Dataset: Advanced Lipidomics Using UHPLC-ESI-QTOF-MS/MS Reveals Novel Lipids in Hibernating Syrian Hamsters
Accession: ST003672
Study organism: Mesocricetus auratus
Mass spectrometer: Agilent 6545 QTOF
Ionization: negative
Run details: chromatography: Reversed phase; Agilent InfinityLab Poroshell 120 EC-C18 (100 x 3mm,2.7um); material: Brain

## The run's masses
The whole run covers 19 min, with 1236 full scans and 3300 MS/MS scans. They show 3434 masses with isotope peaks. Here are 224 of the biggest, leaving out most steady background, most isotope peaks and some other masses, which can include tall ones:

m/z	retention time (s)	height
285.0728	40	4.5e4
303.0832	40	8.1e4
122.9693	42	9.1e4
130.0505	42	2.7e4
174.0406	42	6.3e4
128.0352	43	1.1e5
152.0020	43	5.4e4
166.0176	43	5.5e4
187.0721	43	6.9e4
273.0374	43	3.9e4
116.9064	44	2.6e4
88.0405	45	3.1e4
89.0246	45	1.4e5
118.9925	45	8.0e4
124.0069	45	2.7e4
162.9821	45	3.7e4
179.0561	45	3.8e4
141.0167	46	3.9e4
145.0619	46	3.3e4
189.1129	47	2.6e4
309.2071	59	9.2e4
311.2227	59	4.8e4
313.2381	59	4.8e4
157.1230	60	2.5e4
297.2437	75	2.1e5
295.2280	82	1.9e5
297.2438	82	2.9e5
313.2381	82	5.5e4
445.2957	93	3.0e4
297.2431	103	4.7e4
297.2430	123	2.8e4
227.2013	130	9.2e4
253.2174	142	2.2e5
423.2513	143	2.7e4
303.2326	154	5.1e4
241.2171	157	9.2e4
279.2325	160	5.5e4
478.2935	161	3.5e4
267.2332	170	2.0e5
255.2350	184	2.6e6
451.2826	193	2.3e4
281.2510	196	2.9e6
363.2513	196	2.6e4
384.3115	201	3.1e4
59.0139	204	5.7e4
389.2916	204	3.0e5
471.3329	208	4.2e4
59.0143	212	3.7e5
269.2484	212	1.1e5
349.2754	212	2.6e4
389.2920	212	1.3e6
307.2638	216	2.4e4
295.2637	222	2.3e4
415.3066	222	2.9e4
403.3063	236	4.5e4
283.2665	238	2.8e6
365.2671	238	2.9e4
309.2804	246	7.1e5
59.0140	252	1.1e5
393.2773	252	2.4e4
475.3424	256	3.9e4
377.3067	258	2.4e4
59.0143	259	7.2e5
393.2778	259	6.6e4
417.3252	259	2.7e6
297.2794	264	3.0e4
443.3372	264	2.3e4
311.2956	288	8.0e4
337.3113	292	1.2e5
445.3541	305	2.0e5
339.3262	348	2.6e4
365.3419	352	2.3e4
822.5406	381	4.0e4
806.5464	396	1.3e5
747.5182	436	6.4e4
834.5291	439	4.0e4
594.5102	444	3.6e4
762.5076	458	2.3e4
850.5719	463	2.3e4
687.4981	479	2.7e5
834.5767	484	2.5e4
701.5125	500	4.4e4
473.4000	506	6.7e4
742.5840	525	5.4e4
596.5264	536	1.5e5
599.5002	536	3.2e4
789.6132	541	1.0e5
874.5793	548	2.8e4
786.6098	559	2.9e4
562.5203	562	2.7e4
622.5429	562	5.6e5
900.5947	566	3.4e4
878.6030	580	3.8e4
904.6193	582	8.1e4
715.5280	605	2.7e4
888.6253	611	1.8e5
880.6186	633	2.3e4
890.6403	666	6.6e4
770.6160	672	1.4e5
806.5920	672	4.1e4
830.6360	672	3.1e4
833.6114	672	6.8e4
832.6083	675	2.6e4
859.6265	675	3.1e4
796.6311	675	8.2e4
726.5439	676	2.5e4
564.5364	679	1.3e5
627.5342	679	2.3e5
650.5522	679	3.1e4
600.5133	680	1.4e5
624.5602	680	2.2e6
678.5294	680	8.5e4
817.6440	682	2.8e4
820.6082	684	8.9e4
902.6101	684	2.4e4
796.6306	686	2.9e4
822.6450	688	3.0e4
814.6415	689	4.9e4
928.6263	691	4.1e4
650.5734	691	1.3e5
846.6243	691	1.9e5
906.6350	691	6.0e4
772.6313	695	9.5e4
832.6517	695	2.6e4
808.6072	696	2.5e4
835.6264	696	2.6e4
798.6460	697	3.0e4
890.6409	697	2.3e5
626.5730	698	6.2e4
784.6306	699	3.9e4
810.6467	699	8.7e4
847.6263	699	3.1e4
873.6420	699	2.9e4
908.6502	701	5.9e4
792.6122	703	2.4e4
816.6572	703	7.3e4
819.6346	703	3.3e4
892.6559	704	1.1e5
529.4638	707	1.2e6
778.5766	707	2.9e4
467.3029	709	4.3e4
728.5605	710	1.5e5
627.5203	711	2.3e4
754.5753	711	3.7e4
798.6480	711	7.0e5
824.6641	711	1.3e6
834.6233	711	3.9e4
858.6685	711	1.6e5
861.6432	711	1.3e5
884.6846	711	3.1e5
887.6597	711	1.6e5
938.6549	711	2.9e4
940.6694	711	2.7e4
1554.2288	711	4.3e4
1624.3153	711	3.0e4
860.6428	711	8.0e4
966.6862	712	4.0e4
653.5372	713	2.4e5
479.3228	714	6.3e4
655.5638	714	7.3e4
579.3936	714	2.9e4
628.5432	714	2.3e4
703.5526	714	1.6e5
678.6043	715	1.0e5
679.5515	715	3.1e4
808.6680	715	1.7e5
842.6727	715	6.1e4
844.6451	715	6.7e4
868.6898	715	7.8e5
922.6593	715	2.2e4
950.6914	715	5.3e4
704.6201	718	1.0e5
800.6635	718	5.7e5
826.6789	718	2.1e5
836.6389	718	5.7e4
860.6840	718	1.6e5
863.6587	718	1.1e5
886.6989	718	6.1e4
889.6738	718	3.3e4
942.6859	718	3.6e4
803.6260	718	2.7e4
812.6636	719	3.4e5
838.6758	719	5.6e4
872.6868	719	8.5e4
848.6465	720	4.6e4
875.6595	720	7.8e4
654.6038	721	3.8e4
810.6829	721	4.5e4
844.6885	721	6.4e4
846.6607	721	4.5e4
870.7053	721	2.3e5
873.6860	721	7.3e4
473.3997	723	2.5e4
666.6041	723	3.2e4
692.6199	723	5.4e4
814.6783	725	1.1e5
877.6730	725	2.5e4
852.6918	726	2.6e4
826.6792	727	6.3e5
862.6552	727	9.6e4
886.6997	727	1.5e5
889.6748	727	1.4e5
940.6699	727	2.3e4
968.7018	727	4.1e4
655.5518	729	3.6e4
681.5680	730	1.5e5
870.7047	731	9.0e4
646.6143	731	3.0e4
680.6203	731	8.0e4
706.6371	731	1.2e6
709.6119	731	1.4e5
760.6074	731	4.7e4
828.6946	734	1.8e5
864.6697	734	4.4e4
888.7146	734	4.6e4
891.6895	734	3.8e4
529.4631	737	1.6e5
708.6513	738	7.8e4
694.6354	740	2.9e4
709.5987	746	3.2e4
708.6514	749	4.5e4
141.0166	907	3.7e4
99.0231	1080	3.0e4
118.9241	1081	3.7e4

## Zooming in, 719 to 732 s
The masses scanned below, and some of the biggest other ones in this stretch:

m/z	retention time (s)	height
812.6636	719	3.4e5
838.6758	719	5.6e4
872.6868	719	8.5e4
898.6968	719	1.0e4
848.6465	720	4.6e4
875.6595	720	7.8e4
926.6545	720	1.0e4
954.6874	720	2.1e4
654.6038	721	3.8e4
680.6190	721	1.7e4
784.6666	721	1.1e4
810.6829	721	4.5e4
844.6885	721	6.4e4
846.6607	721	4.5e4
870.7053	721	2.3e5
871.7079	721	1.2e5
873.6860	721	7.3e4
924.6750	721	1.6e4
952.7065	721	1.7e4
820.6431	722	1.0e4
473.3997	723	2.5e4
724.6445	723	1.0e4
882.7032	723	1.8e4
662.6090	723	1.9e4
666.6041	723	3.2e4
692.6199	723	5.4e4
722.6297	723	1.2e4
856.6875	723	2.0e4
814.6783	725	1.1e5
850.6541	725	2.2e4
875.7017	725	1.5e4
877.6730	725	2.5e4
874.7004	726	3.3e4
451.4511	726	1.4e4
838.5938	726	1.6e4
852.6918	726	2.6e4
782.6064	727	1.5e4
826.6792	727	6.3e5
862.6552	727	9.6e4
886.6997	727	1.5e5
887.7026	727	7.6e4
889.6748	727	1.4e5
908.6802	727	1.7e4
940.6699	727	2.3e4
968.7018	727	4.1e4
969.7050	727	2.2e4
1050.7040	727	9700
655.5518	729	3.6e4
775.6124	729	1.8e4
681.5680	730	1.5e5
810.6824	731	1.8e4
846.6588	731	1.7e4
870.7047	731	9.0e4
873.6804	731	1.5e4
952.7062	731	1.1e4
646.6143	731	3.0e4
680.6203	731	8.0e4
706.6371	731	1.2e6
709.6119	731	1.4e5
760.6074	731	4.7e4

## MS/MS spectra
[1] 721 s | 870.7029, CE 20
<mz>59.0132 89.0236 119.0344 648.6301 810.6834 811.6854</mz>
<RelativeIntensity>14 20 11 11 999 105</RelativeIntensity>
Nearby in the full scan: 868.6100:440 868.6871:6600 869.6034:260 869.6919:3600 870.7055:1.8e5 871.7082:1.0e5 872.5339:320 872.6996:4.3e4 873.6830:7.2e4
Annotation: Likely the lipid HexCer 42:1;O2 (C48H93NO8, [M+CH3COO]-).
Peaks:
- m/z 810.6834 C48H92NO8-

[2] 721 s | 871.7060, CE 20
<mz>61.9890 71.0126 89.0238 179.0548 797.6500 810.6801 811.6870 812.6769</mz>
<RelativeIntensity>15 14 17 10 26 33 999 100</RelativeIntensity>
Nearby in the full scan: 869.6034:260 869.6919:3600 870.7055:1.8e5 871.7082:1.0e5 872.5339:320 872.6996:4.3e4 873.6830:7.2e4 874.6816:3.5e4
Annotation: Likely the lipid HexCer 42:1;O2 (C48H93NO8, [M+CH3COO]-). The selected precursor is its M+1 isotope peak.

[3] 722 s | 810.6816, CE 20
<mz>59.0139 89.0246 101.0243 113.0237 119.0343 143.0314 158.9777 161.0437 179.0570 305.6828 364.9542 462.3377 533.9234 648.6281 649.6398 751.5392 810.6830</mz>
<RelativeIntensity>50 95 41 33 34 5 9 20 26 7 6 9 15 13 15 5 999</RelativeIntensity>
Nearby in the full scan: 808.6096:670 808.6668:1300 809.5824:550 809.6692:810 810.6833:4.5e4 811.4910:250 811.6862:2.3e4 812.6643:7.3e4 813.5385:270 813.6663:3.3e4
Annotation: Comes out with scan 1, and together they fit one molecule, C48H93NO8, as [M+CH3COO]- there and [M-H]- here. So this ion is probably C48H92NO8-.
Peaks:
- m/z 59.0139 C2H3O2-
- m/z 89.0246 C3H5O3-
- m/z 101.0243 C4H5O3-
- m/z 113.0237 C5H5O3-
- m/z 119.0343 C4H7O4-
- m/z 648.6281 C42H82NO3-
- m/z 810.6830 C48H92NO8- precursor

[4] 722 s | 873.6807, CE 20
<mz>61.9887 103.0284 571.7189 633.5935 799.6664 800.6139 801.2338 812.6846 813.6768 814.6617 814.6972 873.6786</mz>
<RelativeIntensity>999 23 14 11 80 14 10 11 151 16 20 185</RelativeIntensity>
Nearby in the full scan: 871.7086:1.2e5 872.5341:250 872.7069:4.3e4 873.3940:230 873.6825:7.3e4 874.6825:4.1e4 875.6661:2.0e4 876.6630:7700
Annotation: Best ion formula, uncertain: C49H94NO11-. The selected precursor is its M+1 isotope peak.

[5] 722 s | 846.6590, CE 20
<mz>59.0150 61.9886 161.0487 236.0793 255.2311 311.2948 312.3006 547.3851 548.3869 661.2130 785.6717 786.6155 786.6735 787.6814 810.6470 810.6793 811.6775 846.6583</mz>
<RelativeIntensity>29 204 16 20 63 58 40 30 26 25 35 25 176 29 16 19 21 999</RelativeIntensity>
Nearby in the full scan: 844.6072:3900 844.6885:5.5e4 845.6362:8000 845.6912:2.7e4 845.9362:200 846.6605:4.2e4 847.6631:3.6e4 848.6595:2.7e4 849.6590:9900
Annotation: Elutes with scan 1, and the two masses fit one molecule, C48H93NO8, as [M+CH3COO]- there and [M+Cl]- here. Without that clue: Best ion formula, uncertain: C47H93NO9P-.
Peaks:
- m/z 311.2948 C20H39O2-
- m/z 846.6583 C47H93NO9P- precursor

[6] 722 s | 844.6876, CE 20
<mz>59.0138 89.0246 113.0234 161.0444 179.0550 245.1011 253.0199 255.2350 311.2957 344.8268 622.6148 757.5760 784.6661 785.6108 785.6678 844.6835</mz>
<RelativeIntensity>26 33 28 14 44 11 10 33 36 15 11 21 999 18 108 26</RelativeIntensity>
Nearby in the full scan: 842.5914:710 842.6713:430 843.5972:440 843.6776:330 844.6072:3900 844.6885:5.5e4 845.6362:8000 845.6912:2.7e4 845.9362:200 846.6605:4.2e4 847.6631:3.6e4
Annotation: C48H94NO10-; most likely C46H91NO8 as [M+CH3COO]-. No structure assigned. Class: Sphingolipids.
Peaks:
- m/z 179.0550 C6H11O6-
- m/z 784.6661 C46H90NO8-
- m/z 844.6835 C48H94NO10- precursor

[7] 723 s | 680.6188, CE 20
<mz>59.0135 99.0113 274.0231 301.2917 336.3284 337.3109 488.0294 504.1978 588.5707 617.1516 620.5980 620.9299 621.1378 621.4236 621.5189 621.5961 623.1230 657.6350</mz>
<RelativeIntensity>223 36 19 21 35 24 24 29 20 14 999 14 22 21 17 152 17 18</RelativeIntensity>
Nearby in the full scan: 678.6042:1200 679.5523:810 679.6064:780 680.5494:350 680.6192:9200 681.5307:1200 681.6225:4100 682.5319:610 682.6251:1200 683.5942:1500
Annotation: Precursor loses C2H4O2 to 620.5980. Formula candidates: C42H82NO5-, score 0.86. If right, neutral C40H79NO3, [M+CH3COO]-. Assuming C42H82NO5-: assigned product ions: 620.5980 C40H78NO3-, 59.0135 C2H3O2-.

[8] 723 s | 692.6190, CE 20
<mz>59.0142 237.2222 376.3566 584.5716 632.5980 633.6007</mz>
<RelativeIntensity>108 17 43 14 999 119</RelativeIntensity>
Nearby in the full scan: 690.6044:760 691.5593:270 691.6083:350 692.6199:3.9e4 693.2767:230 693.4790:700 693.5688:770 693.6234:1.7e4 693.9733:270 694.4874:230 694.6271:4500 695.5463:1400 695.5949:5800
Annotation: Lipid Cer 41:2;O2 (C41H79NO3, [M+CH3COO]-); chains and positions are not fixed.
Peaks:
- m/z 59.0142 C2H3O2-
- m/z 376.3566 C25H46NO-
- m/z 632.5980 C41H78NO3-

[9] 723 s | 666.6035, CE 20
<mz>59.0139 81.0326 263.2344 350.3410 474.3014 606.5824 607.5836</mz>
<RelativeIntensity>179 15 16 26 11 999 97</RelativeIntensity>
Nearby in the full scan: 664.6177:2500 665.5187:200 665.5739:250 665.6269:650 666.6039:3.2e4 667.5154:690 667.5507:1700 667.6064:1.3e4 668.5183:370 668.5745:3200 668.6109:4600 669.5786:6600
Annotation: Ion formula C41H80NO5-; adduct and structure open. Class: Sphingolipids.
Peaks:
- m/z 59.0139 C2H3O2-
- m/z 606.5824 C39H76NO3-

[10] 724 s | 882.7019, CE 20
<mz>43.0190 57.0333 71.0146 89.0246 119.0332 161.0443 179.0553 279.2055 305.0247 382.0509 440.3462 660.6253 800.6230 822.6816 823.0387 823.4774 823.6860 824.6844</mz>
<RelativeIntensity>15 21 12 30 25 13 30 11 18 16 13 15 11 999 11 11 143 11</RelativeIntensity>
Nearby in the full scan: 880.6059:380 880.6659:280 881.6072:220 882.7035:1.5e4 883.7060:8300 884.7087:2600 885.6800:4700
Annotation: Lipid HexCer 43:2;O2 (C49H93NO8, [M+CH3COO]-); chains and positions are not fixed.
Peaks:
- m/z 822.6816 C49H92NO8-

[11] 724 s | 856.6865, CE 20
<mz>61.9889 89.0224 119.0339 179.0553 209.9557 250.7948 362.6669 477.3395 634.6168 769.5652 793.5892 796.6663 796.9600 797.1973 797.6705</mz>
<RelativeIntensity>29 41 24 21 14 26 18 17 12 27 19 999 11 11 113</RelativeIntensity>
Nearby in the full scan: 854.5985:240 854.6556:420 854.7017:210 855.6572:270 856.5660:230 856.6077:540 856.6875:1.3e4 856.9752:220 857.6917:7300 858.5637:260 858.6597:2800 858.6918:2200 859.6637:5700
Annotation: Ion formula C49H94NO10-; adduct and structure open. Class: Sphingolipids.
Peaks:
- m/z 796.6663 C47H90NO8-

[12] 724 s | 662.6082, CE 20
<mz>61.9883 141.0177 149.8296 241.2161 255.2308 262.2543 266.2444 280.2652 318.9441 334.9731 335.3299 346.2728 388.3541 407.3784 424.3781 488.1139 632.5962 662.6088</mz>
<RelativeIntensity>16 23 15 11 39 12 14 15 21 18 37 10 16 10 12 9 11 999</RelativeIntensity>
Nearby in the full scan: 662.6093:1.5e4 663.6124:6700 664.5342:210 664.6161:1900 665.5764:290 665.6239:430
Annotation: Best ion formula, uncertain: C42H80NO4-.

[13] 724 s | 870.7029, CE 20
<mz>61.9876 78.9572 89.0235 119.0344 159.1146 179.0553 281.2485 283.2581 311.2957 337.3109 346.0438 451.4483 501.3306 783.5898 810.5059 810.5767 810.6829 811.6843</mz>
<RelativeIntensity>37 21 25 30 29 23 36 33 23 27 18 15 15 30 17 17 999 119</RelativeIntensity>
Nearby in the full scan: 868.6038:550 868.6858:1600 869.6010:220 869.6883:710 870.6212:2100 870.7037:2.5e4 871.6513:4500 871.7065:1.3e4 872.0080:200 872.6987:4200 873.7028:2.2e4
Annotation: Likely the lipid HexCer 42:1;O2 (C48H93NO8, [M+CH3COO]-).
Peaks:
- m/z 810.6829 C48H92NO8-

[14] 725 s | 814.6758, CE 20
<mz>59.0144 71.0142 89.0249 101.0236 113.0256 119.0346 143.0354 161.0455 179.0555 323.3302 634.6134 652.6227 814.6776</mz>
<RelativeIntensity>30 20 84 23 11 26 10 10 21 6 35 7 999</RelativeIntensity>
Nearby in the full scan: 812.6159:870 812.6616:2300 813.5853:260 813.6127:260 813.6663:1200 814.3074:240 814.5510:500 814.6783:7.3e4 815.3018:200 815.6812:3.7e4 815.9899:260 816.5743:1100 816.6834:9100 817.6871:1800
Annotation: Best ion formula, uncertain: C47H92NO9-. Another ion of the same compound would help confirm this.
Peaks:
- m/z 59.0144 C2H3O2-
- m/z 71.0142 C3H3O2-
- m/z 89.0249 C3H5O3-
- m/z 101.0236 C4H5O3-
- m/z 119.0346 C4H7O4-
- m/z 143.0354 C6H7O4-
- m/z 161.0455 C6H9O5-
- m/z 179.0555 C6H11O6-
- m/z 323.3302 C22H43O-
- m/z 634.6134 C41H80NO3-
- m/z 652.6227 C41H82NO4-
- m/z 814.6776 C47H92NO9- precursor

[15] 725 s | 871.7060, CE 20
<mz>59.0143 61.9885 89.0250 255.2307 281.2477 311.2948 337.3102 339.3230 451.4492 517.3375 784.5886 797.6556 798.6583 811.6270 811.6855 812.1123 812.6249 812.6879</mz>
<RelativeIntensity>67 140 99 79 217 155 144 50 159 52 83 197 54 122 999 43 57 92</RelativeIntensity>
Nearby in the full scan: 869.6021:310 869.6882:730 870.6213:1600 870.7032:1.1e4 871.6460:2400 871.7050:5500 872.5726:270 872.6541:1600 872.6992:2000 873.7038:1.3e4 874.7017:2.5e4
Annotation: Ion formula C50H96NO10-; adduct and structure open. Class: Sphingolipids. The selected precursor is its M+1 isotope peak.

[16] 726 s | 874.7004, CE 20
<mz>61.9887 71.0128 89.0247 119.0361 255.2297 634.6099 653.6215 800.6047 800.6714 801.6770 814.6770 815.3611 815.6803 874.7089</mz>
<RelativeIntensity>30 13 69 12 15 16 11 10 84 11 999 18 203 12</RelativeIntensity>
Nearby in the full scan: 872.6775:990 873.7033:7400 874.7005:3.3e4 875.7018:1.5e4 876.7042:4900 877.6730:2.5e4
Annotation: Likely the lipid HexCer 42:0;O3 (C48H95NO9, [M+HCOO]-).
Peaks:
- m/z 89.0247 C3H5O3-
- m/z 814.6770 C47H92NO9-

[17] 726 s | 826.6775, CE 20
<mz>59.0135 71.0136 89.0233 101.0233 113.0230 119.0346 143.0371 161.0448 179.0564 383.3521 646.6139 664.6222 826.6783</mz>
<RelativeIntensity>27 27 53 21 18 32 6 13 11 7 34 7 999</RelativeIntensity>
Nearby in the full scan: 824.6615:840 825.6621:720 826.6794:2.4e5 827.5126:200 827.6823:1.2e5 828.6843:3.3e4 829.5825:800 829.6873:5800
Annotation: Lipid HexCer 42:1;O3 (C48H93NO9, [M-H]-); chains and positions are not fixed.
Peaks:
- m/z 59.0135 C2H3O2-
- m/z 71.0136 C3H3O2-
- m/z 89.0233 C3H5O3-
- m/z 101.0233 C4H5O3-
- m/z 119.0346 C4H7O4-
- m/z 143.0371 C9H5NO-•
- m/z 161.0448 C6H9O5-
- m/z 179.0564 C6H11O6-
- m/z 383.3521 C24H47O3-
- m/z 646.6139 C42H80NO3-
- m/z 664.6222 C42H82NO4-
- m/z 826.6783 C48H92NO9- precursor

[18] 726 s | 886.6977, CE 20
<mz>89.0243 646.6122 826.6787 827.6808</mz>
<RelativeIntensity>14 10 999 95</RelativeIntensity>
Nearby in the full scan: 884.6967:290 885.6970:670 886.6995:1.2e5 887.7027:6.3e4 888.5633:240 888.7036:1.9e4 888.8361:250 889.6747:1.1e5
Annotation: Appears at about the same time as scan 17, and together they fit one molecule, C48H93NO9, as [M-H]- there and [M+CH3COO]- here. Lipid HexCer 42:1;O3 (C48H93NO9, [M+CH3COO]-); chains and positions are not fixed.
Peaks:
- m/z 826.6787 C48H92NO9-

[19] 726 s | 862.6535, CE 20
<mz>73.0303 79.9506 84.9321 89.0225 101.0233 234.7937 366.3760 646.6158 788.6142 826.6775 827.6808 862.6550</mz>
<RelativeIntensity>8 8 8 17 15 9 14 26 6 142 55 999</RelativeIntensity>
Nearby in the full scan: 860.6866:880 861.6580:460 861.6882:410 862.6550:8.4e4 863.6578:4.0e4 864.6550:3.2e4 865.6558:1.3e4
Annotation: Comes out with scan 17, and the two masses fit one molecule, C48H93NO9, as [M-H]- there and [M+Cl]- here. Likely the lipid HexCer 42:1;O3 (C48H93NO9, [M+Cl]-). Another ion of the same compound would help confirm this.
Peaks:
- m/z 73.0303 C3H5O2-
- m/z 101.0233 C4H5O3-
- m/z 646.6158 C42H80NO3-
- m/z 788.6142 C45H87ClNO7-
- m/z 826.6775 C48H92NO9-
- m/z 862.6550 C48H93ClNO9- precursor

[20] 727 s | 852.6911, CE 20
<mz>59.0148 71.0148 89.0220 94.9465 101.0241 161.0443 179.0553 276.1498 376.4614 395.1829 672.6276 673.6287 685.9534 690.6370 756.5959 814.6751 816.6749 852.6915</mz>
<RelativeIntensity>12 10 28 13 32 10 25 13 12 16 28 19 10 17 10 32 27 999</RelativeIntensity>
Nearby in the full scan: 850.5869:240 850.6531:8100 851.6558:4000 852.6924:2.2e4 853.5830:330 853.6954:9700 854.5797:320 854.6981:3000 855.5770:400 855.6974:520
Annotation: Ion formula C50H94NO9-; adduct and structure open. Another ion of the same compound would help confirm this.

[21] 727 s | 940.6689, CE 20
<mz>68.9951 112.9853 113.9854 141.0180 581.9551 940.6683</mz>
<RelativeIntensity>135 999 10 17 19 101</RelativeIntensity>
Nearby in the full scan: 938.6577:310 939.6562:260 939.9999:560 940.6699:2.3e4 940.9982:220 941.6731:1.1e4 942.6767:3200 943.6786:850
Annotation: Comes out with scan 17, and together they fit one molecule, C48H93NO9, as [M-H]- there and [M+CF3COO]- here. Likely the lipid HexCer 42:1;O3 (C48H93NO9, [M+CF3COO]-). Another ion of the same compound would help confirm this.
Peaks:
- m/z 68.9951 CF3-
- m/z 112.9853 C2F3O2-
- m/z 940.6683 C50H93F3NO11- precursor

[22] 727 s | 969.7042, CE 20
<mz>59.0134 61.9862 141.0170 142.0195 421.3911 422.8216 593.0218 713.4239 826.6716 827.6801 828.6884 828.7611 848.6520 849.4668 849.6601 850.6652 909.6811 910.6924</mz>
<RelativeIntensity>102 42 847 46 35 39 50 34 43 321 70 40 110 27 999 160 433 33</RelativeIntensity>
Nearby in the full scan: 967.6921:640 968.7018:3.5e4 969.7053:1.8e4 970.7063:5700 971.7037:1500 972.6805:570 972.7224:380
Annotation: Precursor loses C2H4O2 to 909.6811. By mass alone: 59.0134 C2H3O2-.

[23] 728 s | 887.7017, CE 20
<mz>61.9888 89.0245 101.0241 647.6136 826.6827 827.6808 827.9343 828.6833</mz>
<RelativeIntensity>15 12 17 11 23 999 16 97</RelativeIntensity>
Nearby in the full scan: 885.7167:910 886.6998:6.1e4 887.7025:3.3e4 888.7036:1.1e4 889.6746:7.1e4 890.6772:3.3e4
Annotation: Lipid HexCer 42:1;O3 (C48H93NO9, [M+CH3COO]-); chains and positions are not fixed. The selected precursor is its M+1 isotope peak.

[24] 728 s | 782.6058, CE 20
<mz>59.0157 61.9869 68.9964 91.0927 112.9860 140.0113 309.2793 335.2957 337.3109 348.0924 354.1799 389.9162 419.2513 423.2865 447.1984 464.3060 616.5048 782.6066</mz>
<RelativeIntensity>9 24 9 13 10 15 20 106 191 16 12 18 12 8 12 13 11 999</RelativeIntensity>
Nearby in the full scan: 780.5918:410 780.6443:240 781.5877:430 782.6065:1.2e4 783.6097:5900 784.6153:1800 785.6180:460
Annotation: Ion formula C45H85NO7P-; adduct and structure open. Class: Glycerophospholipids.
Peaks:
- m/z 140.0113 C2H7NO4P-
- m/z 309.2793 C20H37O2-
- m/z 335.2957 C22H39O2-
- m/z 337.3109 C22H41O2-
- m/z 423.2865 C21H44O6P-
- m/z 616.5048 C35H71NO5P-
- m/z 782.6066 C45H85NO7P- precursor

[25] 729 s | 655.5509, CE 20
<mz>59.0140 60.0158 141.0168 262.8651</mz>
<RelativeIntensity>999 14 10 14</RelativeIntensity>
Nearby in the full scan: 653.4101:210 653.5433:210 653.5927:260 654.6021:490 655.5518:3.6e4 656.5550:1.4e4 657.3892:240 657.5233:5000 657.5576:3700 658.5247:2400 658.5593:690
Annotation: Best ion formula, uncertain: C39H75O7-.
Peaks:
- m/z 59.0140 C2H3O2-

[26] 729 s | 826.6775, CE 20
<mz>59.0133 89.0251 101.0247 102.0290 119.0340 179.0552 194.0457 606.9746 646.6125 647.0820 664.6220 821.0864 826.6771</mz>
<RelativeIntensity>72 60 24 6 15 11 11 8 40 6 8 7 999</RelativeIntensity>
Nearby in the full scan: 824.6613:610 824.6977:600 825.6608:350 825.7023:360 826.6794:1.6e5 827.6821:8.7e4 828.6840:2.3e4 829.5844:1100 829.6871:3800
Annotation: Likely the lipid HexCer 42:1;O3 (C48H93NO9, [M-H]-).
Peaks:
- m/z 59.0133 C2H3O2-
- m/z 89.0251 C3H5O3-
- m/z 101.0247 C4H5O3-
- m/z 119.0340 C4H7O4-
- m/z 179.0552 C6H11O6-
- m/z 194.0457 C9H8NO4-
- m/z 646.6125 C42H80NO3-
- m/z 664.6220 C42H82NO4-
- m/z 826.6771 C48H92NO9- precursor

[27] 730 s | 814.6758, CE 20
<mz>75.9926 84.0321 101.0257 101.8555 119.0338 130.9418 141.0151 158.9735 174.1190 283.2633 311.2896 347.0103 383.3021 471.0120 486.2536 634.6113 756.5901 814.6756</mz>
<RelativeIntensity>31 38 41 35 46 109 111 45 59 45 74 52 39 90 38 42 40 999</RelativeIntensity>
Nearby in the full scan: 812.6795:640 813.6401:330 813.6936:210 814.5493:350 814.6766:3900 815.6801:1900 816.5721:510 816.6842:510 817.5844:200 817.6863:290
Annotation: Best ion formula, uncertain: C47H92NO9-. Another ion of the same compound would help confirm this.

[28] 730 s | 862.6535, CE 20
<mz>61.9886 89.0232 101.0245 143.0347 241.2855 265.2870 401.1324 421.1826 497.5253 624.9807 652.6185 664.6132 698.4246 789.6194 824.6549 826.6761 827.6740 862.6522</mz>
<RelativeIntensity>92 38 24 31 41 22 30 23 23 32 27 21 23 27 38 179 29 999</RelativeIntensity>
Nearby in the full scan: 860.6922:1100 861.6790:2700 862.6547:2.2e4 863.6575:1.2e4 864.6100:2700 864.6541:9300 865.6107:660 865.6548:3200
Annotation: Appears at about the same time as scan 17, and the two masses fit one molecule, C48H93NO9, as [M-H]- there and [M+Cl]- here. That would make the ion C48H93ClNO9-.

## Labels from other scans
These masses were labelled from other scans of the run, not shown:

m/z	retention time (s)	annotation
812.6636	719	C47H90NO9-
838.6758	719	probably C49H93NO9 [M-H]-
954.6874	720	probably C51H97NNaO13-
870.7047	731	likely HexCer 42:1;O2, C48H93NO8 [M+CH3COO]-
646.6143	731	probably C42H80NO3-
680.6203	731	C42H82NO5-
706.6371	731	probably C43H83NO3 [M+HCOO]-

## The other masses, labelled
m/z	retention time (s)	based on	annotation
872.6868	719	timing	probably [M+CH3COO]- of the molecule that gives 812.6636 (C47H91NO9)
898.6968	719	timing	probably [M+CH3COO]- of the molecule that gives 838.6758 (C49H93NO9)
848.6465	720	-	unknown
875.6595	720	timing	probably [M+NO3]- of the molecule that gives 812.6636 (C47H91NO9)
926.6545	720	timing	probably [M+CF3COO]- of the molecule that gives 812.6636 (C47H91NO9)
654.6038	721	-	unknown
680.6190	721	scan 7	unknown
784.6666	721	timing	probably [M-H]- of the molecule that gives 844.6885 (C46H91NO8)
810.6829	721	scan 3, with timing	probably [M-H]- of the molecule that gives 870.7053 (likely HexCer 42:1;O2)
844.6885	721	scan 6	probably C46H91NO8 [M+CH3COO]-
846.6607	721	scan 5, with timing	tentatively C47H93NO9P-, though it may just be [M+Cl]- of the molecule that gives 870.7053 (likely HexCer 42:1;O2)
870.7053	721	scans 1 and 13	likely HexCer 42:1;O2, C48H93NO8 [M+CH3COO]-
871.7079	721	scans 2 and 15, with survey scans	probably an isotope peak of 870.7053
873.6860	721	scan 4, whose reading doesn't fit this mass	unknown
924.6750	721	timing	probably [M+CF3COO]- of the molecule that gives 870.7053 (likely HexCer 42:1;O2)
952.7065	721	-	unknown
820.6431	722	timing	probably [M+Cl]- of the molecule that gives 844.6885 (C46H91NO8)
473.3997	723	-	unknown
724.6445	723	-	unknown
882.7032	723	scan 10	HexCer 43:2;O2, C49H93NO8 [M+CH3COO]-
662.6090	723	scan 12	tentatively C42H80NO4-
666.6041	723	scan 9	C41H80NO5-
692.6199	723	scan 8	Cer 41:2;O2, C41H79NO3 [M+CH3COO]-
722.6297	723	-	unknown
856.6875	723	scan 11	C49H94NO10-
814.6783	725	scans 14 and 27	tentatively C47H92NO9-, which with 850.6541 and 877.6730 fits [M-H]- of C47H93NO9
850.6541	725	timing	probably [M+Cl]- of the molecule that gives 814.6783 (tentatively C47H93NO9)
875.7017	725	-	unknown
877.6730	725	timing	probably [M+NO3]- of the molecule that gives 814.6783 (tentatively C47H93NO9)
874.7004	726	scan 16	likely HexCer 42:0;O3, C48H95NO9 [M+HCOO]-
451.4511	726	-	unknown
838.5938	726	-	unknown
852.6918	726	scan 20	probably C50H94NO9-
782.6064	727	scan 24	C45H85NO7P-
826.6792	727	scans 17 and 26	HexCer 42:1;O3, C48H93NO9 [M-H]-
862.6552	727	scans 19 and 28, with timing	probably [M+Cl]- of the molecule that gives 826.6792 (HexCer 42:1;O3)
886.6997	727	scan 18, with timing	probably [M+CH3COO]- of the molecule that gives 826.6792 (HexCer 42:1;O3)
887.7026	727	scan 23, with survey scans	probably an isotope peak of 886.6997
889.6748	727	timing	probably [M+NO3]- of the molecule that gives 826.6792 (HexCer 42:1;O3)
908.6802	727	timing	probably [M-H+CH3COONa]- of the molecule that gives 826.6792 (HexCer 42:1;O3)
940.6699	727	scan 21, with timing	probably [M+CF3COO]- of the molecule that gives 826.6792 (HexCer 42:1;O3)
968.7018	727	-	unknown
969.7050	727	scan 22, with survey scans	probably an isotope peak of 968.7018
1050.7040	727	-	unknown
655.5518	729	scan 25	tentatively C39H75O7-
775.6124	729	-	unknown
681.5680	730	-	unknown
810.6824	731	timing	probably [M-H]- of the molecule that gives 870.7047 (likely HexCer 42:1;O2)
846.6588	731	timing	probably [M+Cl]- of the molecule that gives 870.7047 (likely HexCer 42:1;O2)
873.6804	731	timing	probably [M+NO3]- of the molecule that gives 870.7047 (likely HexCer 42:1;O2)
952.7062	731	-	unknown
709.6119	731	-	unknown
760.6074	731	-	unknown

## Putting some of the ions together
- At 719 s, 2 masses probably come from one molecule, C49H93NO9: 838.6758 [M-H]- and 898.6968 [M+CH3COO]-.
- At 719 s, 4 masses probably come from one molecule, C47H91NO9: 812.6636 [M-H]-, 872.6868 [M+CH3COO]-, 875.6595 [M+NO3]- and 926.6545 [M+CF3COO]-.
- At 721 s, 3 masses probably come from one molecule, likely HexCer 42:1;O2 (C48H93NO8): 870.7053 [M+CH3COO]-, 810.6829 [M-H]- and 924.6750 [M+CF3COO]-.
- At 721 s, 3 masses probably come from one molecule, C46H91NO8: 844.6885 [M+CH3COO]-, 784.6666 [M-H]- and 820.6431 [M+Cl]-.
- At 725 s, 3 masses probably come from one molecule, C47H93NO9: 814.6783 [M-H]-, 850.6541 [M+Cl]- and 877.6730 [M+NO3]-.
- At 727 s, 6 masses probably come from one molecule, HexCer 42:1;O3 (C48H93NO9): 826.6792 [M-H]-, 886.6997 [M+CH3COO]-, 862.6552 [M+Cl]-, 889.6748 [M+NO3]-, 908.6802 [M-H+CH3COONa]- and 940.6699 [M+CF3COO]-.
- At 731 s, 4 masses probably come from one molecule, likely HexCer 42:1;O2 (C48H93NO8): 870.7047 [M+CH3COO]-, 810.6824 [M-H]-, 846.6588 [M+Cl]- and 873.6804 [M+NO3]-.